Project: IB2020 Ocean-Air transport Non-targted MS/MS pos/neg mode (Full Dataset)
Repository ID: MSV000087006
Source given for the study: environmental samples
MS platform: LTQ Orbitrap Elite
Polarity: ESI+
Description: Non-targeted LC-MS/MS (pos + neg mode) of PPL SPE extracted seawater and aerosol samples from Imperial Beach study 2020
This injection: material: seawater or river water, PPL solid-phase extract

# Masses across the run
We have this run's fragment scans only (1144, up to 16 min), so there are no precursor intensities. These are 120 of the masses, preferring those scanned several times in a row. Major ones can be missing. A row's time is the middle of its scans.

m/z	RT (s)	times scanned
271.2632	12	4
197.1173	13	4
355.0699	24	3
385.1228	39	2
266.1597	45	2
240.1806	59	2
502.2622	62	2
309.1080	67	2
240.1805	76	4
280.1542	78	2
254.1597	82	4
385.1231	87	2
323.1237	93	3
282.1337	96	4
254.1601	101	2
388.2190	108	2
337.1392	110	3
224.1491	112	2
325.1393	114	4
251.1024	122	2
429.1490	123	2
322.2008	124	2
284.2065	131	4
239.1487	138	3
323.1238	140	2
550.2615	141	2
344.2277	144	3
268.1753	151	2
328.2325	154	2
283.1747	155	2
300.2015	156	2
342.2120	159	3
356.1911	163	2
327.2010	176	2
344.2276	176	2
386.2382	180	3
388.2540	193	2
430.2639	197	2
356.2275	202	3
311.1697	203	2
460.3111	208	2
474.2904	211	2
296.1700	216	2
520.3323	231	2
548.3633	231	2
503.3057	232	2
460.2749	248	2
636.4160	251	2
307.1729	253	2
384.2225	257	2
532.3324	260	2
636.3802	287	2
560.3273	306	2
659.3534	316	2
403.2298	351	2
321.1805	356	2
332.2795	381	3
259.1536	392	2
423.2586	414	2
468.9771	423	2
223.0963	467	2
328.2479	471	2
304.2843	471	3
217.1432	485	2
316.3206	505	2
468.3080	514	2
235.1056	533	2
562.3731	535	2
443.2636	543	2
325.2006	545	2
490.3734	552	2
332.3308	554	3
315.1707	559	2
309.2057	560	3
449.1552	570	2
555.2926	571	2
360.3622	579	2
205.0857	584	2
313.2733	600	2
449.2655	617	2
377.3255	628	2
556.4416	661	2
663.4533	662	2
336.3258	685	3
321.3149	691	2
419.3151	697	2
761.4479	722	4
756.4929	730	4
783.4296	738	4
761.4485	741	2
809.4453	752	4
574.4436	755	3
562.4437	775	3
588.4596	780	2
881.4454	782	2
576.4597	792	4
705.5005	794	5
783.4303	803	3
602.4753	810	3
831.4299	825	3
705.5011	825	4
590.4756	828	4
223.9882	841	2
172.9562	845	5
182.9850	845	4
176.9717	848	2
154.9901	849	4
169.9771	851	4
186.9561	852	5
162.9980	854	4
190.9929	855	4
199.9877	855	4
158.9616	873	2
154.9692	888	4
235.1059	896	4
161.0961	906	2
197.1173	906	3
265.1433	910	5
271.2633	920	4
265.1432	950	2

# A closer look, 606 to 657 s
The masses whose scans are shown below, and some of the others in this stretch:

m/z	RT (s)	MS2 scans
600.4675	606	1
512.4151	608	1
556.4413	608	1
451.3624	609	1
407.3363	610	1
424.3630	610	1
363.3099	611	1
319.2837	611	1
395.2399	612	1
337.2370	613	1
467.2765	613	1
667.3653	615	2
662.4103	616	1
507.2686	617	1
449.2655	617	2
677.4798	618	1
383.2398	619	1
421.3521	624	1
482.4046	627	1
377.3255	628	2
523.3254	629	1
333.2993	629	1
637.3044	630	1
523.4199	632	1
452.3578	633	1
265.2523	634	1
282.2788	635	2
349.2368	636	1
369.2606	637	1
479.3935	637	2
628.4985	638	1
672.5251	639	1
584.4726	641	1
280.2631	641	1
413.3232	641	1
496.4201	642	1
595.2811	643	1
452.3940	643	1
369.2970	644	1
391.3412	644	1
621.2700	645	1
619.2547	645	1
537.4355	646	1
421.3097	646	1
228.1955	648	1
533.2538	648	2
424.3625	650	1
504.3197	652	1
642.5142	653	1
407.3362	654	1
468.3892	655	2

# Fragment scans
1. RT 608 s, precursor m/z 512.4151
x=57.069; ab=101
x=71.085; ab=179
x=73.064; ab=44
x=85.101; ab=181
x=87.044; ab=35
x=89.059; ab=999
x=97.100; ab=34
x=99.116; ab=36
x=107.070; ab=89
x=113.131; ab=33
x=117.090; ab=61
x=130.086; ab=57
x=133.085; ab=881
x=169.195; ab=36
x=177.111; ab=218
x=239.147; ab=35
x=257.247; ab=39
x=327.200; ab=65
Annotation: Tentatively Dodecylheptaglycol, CCCCCCCCCCCCOCCOCCOCCOCCOCCOCCOCCO or a related isomer (C26H54O8, [M+NH4]+). Confidence 0.69. Class: Organooxygen compounds.
Fragment ions:
57.069 C4H9+
71.085 C5H11+
73.064 C4H9O+
85.101 C6H13+
89.059 C4H9O2+
107.070 C4H11O3+
117.090 C6H13O2+
133.085 C6H13O3+
177.111 C8H17O4+
327.200 C14H31O8+

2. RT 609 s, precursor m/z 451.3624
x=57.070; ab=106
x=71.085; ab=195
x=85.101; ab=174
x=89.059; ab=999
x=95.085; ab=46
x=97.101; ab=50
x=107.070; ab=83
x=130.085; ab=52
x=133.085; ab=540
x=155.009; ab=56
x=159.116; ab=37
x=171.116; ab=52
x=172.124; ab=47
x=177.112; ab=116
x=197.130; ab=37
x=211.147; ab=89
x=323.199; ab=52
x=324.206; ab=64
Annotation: Ion C24H51O7+, likely [M+H]+ of C24H50O7; structure open. Confidence 0.77.
Fragment ions:
57.070 C4H9+
71.085 C5H11+
85.101 C6H13+
95.085 C7H11+
97.101 C7H13+
107.070 C4H11O3+
171.116 C13H15+
211.147 C16H19+
Ranked candidates for C24H50O7 [M+H]+:
Hexaethylene glycol monododecyl ether, CCCCCCCCCCCCOCCOCCOCCOCCOCCOCCO 0.46
CCCCCCCCCCCCC(O)COCCOCCOCCOCCOCCO 0.03
none of these 0.51

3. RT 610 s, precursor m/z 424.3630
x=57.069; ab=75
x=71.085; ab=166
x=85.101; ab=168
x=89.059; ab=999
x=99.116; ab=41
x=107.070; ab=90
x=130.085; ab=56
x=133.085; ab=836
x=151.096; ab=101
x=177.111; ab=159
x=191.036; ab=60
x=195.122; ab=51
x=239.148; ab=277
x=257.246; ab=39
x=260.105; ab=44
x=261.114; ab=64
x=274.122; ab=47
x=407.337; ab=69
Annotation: [M+NH4]+ of C22H46O6; probably Laureth-5, CCCCCCCCCCCCOCCOCCOCCOCCOCCO or a near isomer. Confidence 0.80. Class: Organooxygen compounds.
Fragment ions:
57.069 C4H9+
71.085 C5H11+
85.101 C6H13+
99.116 C7H15+
107.070 C4H11O3+
151.096 C6H15O4+
195.122 C8H19O5+
239.148 C10H23O6+

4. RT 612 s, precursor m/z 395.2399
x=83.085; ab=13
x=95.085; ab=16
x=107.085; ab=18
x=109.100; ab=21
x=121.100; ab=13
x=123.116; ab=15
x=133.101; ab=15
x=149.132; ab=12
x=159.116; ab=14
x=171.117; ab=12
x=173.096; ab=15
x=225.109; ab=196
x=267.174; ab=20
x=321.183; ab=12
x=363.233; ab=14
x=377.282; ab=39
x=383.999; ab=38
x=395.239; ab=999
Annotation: Ion formula C20H36NaO6+; adduct and structure open. This scan alone may not settle the call. Confidence 0.96.
Fragment ions:
83.085 C6H11+
95.085 C7H11+
107.085 C8H11+
109.100 C8H13+
121.100 C9H13+
123.116 C9H15+
133.101 C10H13+
149.132 C11H17+
159.116 C12H15+
171.117 C13H15+
173.096 C12H13O+
225.109 C10H18NaO4+
267.174 C19H23O+
395.239 C20H36NaO6+ (precursor)

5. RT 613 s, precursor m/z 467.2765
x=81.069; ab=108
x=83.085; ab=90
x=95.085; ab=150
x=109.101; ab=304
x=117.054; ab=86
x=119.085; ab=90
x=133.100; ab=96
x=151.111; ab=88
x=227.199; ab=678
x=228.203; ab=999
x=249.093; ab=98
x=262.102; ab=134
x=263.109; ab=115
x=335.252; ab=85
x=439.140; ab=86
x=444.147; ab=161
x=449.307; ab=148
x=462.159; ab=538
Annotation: Low-mass fragments fit 151.111 C10H15O+, 119.085 C9H11+, 117.054 C5H9O3+, 109.101 C8H13+, 95.085 C7H11+, 83.085 C6H11+, 81.069 C6H9+. No confident formula. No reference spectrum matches.

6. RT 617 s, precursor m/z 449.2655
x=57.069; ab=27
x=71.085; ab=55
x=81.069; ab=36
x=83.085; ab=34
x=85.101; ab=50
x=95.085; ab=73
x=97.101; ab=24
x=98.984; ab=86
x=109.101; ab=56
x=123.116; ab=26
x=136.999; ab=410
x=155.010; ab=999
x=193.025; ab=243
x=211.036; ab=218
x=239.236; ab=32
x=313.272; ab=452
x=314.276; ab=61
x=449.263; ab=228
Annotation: Low-mass fragments fit 109.101 C8H13+, 95.085 C7H11+, 85.101 C6H13+, 71.085 C5H11+. Ranked ion formulas (unconfirmed): C22H42O7P+ 0.38. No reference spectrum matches.

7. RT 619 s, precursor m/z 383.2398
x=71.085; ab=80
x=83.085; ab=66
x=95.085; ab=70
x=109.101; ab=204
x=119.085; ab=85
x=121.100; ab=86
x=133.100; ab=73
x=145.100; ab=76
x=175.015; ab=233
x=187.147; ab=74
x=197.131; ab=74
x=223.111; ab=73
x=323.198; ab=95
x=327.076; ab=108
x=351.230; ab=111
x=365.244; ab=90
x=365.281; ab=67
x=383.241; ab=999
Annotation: Tentative composition C21H35O6+. Confidence 0.72.
Fragment ions:
71.085 C5H11+
83.085 C6H11+
95.085 C7H11+
109.101 C8H13+
119.085 C9H11+
121.100 C9H13+
133.100 C10H13+
145.100 C11H13+
187.147 C14H19+
197.131 C15H17+
383.241 C21H35O6+ (precursor)

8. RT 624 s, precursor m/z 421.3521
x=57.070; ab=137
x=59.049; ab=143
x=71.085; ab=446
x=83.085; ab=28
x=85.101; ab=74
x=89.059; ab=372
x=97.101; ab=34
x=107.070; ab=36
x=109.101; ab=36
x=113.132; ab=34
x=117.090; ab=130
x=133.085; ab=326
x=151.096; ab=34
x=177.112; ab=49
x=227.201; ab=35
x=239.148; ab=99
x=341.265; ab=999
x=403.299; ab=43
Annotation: Ion C23H49O6+, likely [M+H]+ of C23H48O6; structure open. Confidence 0.98. Class: Organooxygen compounds.
Fragment ions:
57.070 C4H9+
59.049 C3H7O+
71.085 C5H11+
85.101 C6H13+
117.090 C6H13O2+
239.148 C10H23O6+

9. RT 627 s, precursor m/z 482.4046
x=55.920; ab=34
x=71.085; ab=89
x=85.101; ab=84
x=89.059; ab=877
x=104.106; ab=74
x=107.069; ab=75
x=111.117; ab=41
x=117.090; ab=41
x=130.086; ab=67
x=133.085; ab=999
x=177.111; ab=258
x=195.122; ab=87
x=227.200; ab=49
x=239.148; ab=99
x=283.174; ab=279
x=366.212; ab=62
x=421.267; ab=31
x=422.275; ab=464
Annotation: Tentatively CCCCCCCCCCCCCOCCOCCOCCOCCOCCOCCO or a related isomer (C25H52O7, [M+NH4]+). Confidence 0.51. Class: Organooxygen compounds.
Fragment ions:
71.085 C5H11+
85.101 C6H13+
107.069 C4H11O3+
111.117 C8H15+
117.090 C6H13O2+
195.122 C8H19O5+
227.200 C14H27O2+
239.148 C10H23O6+
283.174 C12H27O7+
Ranked candidates for C25H52O7 [M+NH4]+:
CCCCCCCCCCCCCOCCOCCOCCOCCOCCOCCO 0.45
none of these 0.55

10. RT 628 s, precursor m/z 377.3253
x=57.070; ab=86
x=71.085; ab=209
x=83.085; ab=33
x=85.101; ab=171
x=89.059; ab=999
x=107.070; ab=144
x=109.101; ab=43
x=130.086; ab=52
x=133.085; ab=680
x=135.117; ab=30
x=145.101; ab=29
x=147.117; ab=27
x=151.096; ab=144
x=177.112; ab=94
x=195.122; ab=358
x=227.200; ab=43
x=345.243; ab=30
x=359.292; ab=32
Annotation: Tentatively 2-[2-[2-(2-tridecoxyethoxy)ethoxy]ethoxy]ethanol, CCCCCCCCCCCCCOCCOCCOCCOCCO or a related isomer (C21H44O5, [M+H]+). Confidence 0.57. Class: Organooxygen compounds.
Fragment ions:
57.070 C4H9+
71.085 C5H11+
85.101 C6H13+
107.070 C4H11O3+
109.101 C8H13+
151.096 C6H15O4+
195.122 C8H19O5+

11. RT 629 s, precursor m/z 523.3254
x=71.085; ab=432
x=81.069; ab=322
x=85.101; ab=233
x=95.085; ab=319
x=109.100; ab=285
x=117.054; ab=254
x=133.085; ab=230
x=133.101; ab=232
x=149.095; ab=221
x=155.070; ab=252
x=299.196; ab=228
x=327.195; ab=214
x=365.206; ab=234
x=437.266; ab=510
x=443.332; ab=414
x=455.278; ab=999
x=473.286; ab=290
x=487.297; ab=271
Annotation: Tentative composition C29H47O8+. This scan alone may not settle the call. Confidence 0.80.
Fragment ions:
71.085 C5H11+
81.069 C6H9+
85.101 C6H13+
95.085 C7H11+
109.100 C8H13+
117.054 C5H9O3+
133.101 C10H13+
149.095 C10H13O+
155.070 C8H11O3+
437.266 C28H37O4+
455.278 C28H39O5+

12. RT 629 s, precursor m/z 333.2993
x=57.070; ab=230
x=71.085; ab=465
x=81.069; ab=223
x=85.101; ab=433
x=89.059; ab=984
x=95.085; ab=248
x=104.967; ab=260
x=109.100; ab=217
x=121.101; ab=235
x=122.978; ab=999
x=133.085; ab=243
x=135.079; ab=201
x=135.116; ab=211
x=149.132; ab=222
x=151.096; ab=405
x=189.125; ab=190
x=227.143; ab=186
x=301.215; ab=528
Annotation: Ion C19H41O4+, likely [M+H]+ of C19H40O4; structure open. This scan alone may not settle the call. Confidence 0.77.
Fragment ions:
57.070 C4H9+
71.085 C5H11+
81.069 C6H9+
85.101 C6H13+
95.085 C7H11+
109.100 C8H13+
121.101 C9H13+
135.116 C10H15+
149.132 C11H17+
151.096 C6H15O4+
Ranked candidates for C19H40O4 [M+H]+:
2-[2-(2-tridecoxyethoxy)ethoxy]ethanol, CCCCCCCCCCCCCOCCOCCOCCO 0.31
2-[2-[2-(11-methyldodecoxy)ethoxy]ethoxy]ethanol, CC(C)CCCCCCCCCCOCCOCCOCCO 0.04
2-[2-(2-tridecan-5-yloxyethoxy)ethoxy]ethanol, CCCCCCCCC(CCCC)OCCOCCOCCO 0.04
2-[2-(2-tridecan-6-yloxyethoxy)ethoxy]ethanol, CCCCCCCC(CCCCC)OCCOCCOCCO 0.04
2-[2-[2-(2-pentyloctoxy)ethoxy]ethoxy]ethanol, CCCCCCC(CCCCC)COCCOCCOCCO 0.03
none of these 0.54

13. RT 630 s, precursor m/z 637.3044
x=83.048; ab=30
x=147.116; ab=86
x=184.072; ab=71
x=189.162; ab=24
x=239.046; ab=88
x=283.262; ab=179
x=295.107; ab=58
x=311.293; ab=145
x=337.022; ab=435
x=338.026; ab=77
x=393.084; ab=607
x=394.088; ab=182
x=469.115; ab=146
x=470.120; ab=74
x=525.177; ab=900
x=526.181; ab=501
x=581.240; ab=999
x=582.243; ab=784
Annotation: Tentative composition C33H51O8P2+. Confidence 0.58.
Fragment ions:
147.116 C11H15+
239.046 C11H12O4P+
283.262 C18H35O2+
295.107 C15H20O4P+
311.293 C20H39O2+
337.022 C11H15O8P2+
393.084 C15H23O8P2+
469.115 C21H27O8P2+
525.177 C25H35O8P2+
581.240 C29H43O8P2+ loss of C4H8
Ranked candidates for C33H50O8P2 [M+H]+:
CC(C)(C)c1ccc(OP2(=O)OCC3(CO2)COP(=O)(Oc2ccc(C(C)(C)C)cc2C(C)(C)C)OC3)c(C(C)(C)C)c1 0.47
none of these 0.53

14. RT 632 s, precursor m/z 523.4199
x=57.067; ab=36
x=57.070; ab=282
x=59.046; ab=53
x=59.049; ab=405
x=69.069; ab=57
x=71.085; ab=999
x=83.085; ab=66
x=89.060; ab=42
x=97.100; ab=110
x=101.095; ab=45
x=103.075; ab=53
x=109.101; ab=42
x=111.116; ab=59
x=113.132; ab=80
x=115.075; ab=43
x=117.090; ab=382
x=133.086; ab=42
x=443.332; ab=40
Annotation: Tentative composition C28H59O8+. Confidence 0.62.
Fragment ions:
57.070 C4H9+
59.049 C3H7O+
69.069 C5H9+
71.085 C5H11+
83.085 C6H11+
97.100 C7H13+
101.095 C6H13O+
103.075 C5H11O2+
109.101 C8H13+
111.116 C8H15+
113.132 C8H17+
115.075 C6H11O2+
117.090 C6H13O2+

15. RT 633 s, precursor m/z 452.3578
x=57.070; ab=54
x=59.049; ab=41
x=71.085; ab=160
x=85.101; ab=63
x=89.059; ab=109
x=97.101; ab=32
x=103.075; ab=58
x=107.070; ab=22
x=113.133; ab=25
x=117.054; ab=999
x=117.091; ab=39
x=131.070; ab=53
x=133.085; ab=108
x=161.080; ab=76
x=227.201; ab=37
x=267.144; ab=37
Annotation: Tentatively CCCCCCCCCCCCOCCOCCOCCOCCOCC(=O)OC or a related isomer (C23H46O7, [M+NH4]+). Confidence 0.60. Class: Carboxylic acids and derivatives.
Fragment ions:
57.070 C4H9+
59.049 C3H7O+
71.085 C5H11+
85.101 C6H13+
89.059 C4H9O2+
103.075 C5H11O2+
117.054 C5H9O3+
131.070 C6H11O3+
133.085 C6H13O3+
161.080 C7H13O4+

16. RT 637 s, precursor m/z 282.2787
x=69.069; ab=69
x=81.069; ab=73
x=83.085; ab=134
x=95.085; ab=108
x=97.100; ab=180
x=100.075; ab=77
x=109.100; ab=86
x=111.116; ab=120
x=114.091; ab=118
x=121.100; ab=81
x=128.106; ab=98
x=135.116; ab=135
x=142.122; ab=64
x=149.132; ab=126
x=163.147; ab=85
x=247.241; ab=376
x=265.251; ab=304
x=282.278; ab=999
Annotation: A weak lead: FA 18:1 amide, C18H35NO, [M+H]+. Confidence 0.53.
Fragment ions:
69.069 C5H9+
81.069 C6H9+
83.085 C6H11+
95.085 C7H11+
97.100 C7H13+
100.075 C5H10NO+
109.100 C8H13+
111.116 C8H15+
114.091 C6H12NO+
121.100 C9H13+
128.106 C7H14NO+
135.116 C10H15+
142.122 C8H16NO+
149.132 C11H17+
247.241 C18H31+ loss of H2O + NH3
265.251 C18H33O+ loss of NH3
282.278 C18H36NO+ (precursor)

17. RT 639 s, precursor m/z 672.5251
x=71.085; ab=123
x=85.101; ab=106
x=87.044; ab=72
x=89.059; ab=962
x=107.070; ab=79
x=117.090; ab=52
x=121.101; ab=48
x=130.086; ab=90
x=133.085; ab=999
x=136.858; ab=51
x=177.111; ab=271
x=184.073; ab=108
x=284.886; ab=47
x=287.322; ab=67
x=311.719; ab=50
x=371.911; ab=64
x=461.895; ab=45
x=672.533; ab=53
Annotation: Tentatively CCCCCCCCCCCCCCOCCOCCOCCOCCOCCOCCOCCOCCOCCOCCO or a related isomer (C34H70O11, [M+NH4]+). Confidence 0.52. Class: Organooxygen compounds.
Fragment ions:
71.085 C5H11+
85.101 C6H13+
87.044 C4H7O2+
89.059 C4H9O2+
107.070 C4H11O3+
117.090 C6H13O2+
121.101 C9H13+
133.085 C6H13O3+
177.111 C8H17O4+
Ranked candidates for C34H70O11 [M+NH4]+:
CCCCCCCCCCCCCCOCCOCCOCCOCCOCCOCCOCCOCCOCCOCCO 0.42
none of these 0.58

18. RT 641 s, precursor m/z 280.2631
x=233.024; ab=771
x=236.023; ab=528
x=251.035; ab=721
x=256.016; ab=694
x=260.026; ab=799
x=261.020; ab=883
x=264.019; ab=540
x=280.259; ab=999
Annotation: Ion formula C18H34NO+; adduct and structure open. This scan alone may not settle the call.

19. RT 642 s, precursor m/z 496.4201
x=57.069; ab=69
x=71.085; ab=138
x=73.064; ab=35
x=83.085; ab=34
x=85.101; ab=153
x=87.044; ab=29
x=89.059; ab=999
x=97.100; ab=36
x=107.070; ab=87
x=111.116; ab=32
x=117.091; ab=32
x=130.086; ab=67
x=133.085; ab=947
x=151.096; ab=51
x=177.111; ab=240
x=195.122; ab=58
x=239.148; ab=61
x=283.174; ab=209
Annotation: Ion C26H58NO7+, likely [M+NH4]+ of C26H54O7; structure open. Confidence 0.88.
Fragment ions:
57.069 C4H9+
71.085 C5H11+
85.101 C6H13+
107.070 C4H11O3+
151.096 C6H15O4+
195.122 C8H19O5+
239.148 C10H23O6+
283.174 C12H27O7+

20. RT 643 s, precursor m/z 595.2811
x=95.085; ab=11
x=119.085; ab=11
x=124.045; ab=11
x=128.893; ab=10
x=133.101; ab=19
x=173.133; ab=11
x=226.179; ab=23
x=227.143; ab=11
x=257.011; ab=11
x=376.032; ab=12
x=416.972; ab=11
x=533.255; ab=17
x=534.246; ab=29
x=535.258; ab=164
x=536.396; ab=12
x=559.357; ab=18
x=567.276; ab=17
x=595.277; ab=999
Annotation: Neutral losses: C2H4O2 to 535.258. Low-mass fragments fit 133.101 C10H13+, 119.085 C9H11+, 95.085 C7H11+. No confident formula. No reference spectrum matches.

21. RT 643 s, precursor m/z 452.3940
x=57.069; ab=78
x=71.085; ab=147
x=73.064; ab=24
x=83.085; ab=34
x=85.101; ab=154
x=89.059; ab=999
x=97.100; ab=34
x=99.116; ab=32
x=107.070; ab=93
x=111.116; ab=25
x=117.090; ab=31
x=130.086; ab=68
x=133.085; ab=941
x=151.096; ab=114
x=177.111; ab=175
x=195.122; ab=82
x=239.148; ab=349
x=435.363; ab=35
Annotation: [M+NH4]+ of C24H50O6; probably CCCCCCCCCCCCCCOCCOCCOCCOCCOCCO or a near isomer. Confidence 0.73. Class: Organooxygen compounds.
Fragment ions:
57.069 C4H9+
71.085 C5H11+
85.101 C6H13+
107.070 C4H11O3+
151.096 C6H15O4+
195.122 C8H19O5+
239.148 C10H23O6+

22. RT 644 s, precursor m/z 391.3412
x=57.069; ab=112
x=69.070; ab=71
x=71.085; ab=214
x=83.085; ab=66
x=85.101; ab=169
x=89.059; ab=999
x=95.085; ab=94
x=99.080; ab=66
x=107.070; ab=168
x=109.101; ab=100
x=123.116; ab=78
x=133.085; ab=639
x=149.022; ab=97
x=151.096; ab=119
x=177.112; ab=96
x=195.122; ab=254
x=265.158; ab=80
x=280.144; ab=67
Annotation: Tentatively 2-[2-[2-(2-tetradecoxyethoxy)ethoxy]ethoxy]ethanol, CCCCCCCCCCCCCCOCCOCCOCCOCCO or a related isomer (C22H46O5, [M+H]+). Confidence 0.61. Class: Organooxygen compounds.
Fragment ions:
57.069 C4H9+
69.070 C5H9+
71.085 C5H11+
83.085 C6H11+
85.101 C6H13+
95.085 C7H11+
99.080 C6H11O+
107.070 C4H11O3+
109.101 C8H13+
123.116 C9H15+
151.096 C6H15O4+
195.122 C8H19O5+

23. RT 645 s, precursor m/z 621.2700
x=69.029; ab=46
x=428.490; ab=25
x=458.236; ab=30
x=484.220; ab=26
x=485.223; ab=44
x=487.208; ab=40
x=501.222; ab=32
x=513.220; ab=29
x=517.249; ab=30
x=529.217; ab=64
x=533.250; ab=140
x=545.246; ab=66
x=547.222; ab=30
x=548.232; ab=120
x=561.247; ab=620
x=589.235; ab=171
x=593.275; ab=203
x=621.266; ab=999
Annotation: Tentative composition C36H37N4O6+.

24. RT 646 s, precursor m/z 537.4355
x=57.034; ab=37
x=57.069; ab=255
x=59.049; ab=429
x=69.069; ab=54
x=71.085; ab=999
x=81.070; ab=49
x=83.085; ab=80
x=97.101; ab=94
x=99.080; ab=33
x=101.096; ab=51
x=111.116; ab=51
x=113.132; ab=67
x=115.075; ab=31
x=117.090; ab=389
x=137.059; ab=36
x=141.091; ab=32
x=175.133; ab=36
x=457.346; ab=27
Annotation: Tentative composition C29H61O8+. Confidence 0.89. Class: Organooxygen compounds.
Fragment ions:
57.069 C4H9+
59.049 C3H7O+
69.069 C5H9+
71.085 C5H11+
81.070 C6H9+
83.085 C6H11+
97.101 C7H13+
101.096 C6H13O+
111.116 C8H15+
113.132 C8H17+
117.090 C6H13O2+

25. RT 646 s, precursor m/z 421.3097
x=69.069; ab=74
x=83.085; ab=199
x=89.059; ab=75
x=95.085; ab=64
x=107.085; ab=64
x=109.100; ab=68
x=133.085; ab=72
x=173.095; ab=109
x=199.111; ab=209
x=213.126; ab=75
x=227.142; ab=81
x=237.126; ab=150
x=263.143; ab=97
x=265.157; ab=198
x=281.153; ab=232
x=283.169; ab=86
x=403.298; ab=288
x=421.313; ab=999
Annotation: Neutral losses: H2O to 403.298. Low-mass fragments fit 133.085 C6H13O3+, 109.100 C8H13+, 107.085 C8H11+, 95.085 C7H11+, 89.059 C4H9O2+, 83.085 C6H11+, 69.069 C5H9+. Often a marker: 133.085 (polyethylene glycol unit), 89.059 (polyethylene glycol unit); isomers are possible. No confident formula. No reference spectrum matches.

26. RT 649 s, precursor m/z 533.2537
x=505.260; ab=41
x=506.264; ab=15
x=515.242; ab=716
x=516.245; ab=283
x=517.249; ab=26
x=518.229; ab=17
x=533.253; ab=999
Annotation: Tentative composition C33H33N4O3+. Confidence 0.60.
Fragment ions:
515.242 C33H31N4O2+ loss of H2O
533.253 C33H33N4O3+ (precursor)

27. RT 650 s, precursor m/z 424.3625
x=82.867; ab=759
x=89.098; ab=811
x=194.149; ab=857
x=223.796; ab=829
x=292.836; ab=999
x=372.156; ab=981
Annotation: Tentative composition C22H50NO6+. This scan alone may not settle the call.

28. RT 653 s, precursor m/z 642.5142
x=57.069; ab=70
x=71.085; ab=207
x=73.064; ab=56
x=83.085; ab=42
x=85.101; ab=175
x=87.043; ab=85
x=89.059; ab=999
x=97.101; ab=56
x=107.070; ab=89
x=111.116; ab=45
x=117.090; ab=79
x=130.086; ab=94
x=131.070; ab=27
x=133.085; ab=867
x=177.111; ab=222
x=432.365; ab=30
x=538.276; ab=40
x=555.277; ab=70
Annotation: Tentatively CCCCCCCCCCCCCCCOCCOCCOCCOCCOCCOCCOCCOCCOCCO or a related isomer (C33H68O10, [M+NH4]+). Confidence 0.56. Class: Organooxygen compounds.
Fragment ions:
57.069 C4H9+
71.085 C5H11+
73.064 C4H9O+
83.085 C6H11+
85.101 C6H13+
87.043 C4H7O2+
89.059 C4H9O2+
97.101 C7H13+
107.070 C4H11O3+
111.116 C8H15+
117.090 C6H13O2+
133.085 C6H13O3+
177.111 C8H17O4+

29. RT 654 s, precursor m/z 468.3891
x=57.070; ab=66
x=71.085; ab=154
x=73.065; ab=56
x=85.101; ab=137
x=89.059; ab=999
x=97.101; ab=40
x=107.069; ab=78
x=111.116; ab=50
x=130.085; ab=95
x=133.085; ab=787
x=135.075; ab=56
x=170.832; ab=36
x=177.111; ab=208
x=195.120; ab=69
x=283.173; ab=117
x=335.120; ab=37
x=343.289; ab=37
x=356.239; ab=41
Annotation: Tentatively Hexaethylene glycol monododecyl ether, CCCCCCCCCCCCOCCOCCOCCOCCOCCOCCO or a related isomer (C24H50O7, [M+NH4]+). Confidence 0.54. Class: Organooxygen compounds.
Fragment ions:
57.070 C4H9+
71.085 C5H11+
73.065 C4H9O+
85.101 C6H13+
97.101 C7H13+
107.069 C4H11O3+
111.116 C8H15+
283.173 C12H27O7+

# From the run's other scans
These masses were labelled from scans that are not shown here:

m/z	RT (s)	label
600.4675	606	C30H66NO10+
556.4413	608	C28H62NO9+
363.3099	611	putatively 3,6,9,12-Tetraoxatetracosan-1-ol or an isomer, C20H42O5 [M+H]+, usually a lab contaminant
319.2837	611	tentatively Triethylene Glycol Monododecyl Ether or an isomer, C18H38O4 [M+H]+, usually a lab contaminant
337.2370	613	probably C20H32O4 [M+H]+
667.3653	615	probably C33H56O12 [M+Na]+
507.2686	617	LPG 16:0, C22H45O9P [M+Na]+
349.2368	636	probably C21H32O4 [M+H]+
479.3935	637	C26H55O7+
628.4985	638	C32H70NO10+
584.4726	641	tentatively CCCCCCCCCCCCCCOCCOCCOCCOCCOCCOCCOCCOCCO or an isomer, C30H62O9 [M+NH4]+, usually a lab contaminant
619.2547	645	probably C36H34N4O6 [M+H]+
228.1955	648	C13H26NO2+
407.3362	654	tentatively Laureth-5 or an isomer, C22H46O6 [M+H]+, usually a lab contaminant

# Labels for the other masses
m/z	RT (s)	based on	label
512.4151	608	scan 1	tentatively Dodecylheptaglycol or an isomer, C26H54O8 [M+NH4]+, usually a lab contaminant
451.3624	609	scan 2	probably C24H50O7 [M+H]+
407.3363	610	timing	probably [M+H]+ of the molecule that gives 424.3630 (likely Laureth-5 or an isomer), usually a lab contaminant
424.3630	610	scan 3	likely Laureth-5 or an isomer, C22H46O6 [M+NH4]+, usually a lab contaminant
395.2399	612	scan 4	probably C20H36NaO6+
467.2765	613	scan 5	no label
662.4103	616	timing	probably [M+NH4]+ of the molecule that gives 667.3653 (C33H56O12)
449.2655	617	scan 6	no label
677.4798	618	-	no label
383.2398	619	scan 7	tentatively C21H35O6+
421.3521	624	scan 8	probably C23H48O6 [M+H]+
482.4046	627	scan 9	tentatively CCCCCCCCCCCCCOCCOCCOCCOCCOCCOCCO or an isomer, C25H52O7 [M+NH4]+, usually a lab contaminant
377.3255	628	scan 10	tentatively 2-[2-[2-(2-tridecoxyethoxy)ethoxy]ethoxy]ethanol or an isomer, C21H44O5 [M+H]+, usually a lab contaminant
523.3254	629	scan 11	tentatively C29H47O8+
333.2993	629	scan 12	probably C19H40O4 [M+H]+
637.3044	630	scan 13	tentatively C33H51O8P2+
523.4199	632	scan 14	tentatively C28H59O8+
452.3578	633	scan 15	tentatively CCCCCCCCCCCCOCCOCCOCCOCCOCC(=O)OC or an isomer, C23H46O7 [M+NH4]+, usually a lab contaminant
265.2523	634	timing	probably [M+H-NH3]+ of the molecule that gives 282.2788 (tentatively FA 18:1 amide), usually a lab contaminant
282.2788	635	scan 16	tentatively FA 18:1 amide, C18H35NO [M+H]+, usually a lab contaminant
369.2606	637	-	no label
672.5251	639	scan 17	tentatively CCCCCCCCCCCCCCOCCOCCOCCOCCOCCOCCOCCOCCOCCOCCO or an isomer, C34H70O11 [M+NH4]+, usually a lab contaminant
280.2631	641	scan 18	probably C18H34NO+
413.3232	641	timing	probably [M+Na]+ of the molecule that gives 391.3412 (C22H46O5), usually a lab contaminant
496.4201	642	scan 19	probably C26H54O7 [M+NH4]+
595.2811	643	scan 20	no label
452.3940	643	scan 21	likely CCCCCCCCCCCCCCOCCOCCOCCOCCOCCO or an isomer, C24H50O6 [M+NH4]+, usually a lab contaminant
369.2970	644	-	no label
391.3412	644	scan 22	tentatively 2-[2-[2-(2-tetradecoxyethoxy)ethoxy]ethoxy]ethanol or an isomer, C22H46O5 [M+H]+, usually a lab contaminant
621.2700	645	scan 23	tentatively C36H37N4O6+
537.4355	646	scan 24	tentatively C29H61O8+
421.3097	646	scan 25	no label
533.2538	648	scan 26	tentatively C33H33N4O3+
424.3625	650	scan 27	tentatively C22H50NO6+, in a PEG-type series, so probably a contaminant
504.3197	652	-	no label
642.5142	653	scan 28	tentatively CCCCCCCCCCCCCCCOCCOCCOCCOCCOCCOCCOCCOCCOCCO or an isomer, C33H68O10 [M+NH4]+, usually a lab contaminant
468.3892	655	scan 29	tentatively Hexaethylene glycol monododecyl ether or an isomer, C24H50O7 [M+NH4]+, usually a lab contaminant

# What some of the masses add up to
- At 610 s, 2 masses probably come from one molecule, likely Laureth-5 or an isomer (C22H46O6), usually a lab contaminant: 424.3630 [M+NH4]+ and 407.3363 [M+H]+.
- At 615 s, 2 masses probably come from one molecule, C33H56O12: 667.3653 [M+Na]+ and 662.4103 [M+NH4]+.
- At 635 s, 2 masses probably come from one molecule, tentatively FA 18:1 amide (C18H35NO), usually a lab contaminant: 282.2788 [M+H]+ and 265.2523 [M+H-NH3]+.
- At 644 s, 2 masses probably come from one molecule, tentatively 2-[2-[2-(2-tetradecoxyethoxy)ethoxy]ethoxy]ethanol or an isomer (C22H46O5), usually a lab contaminant: 391.3412 [M+H]+ and 413.3232 [M+Na]+.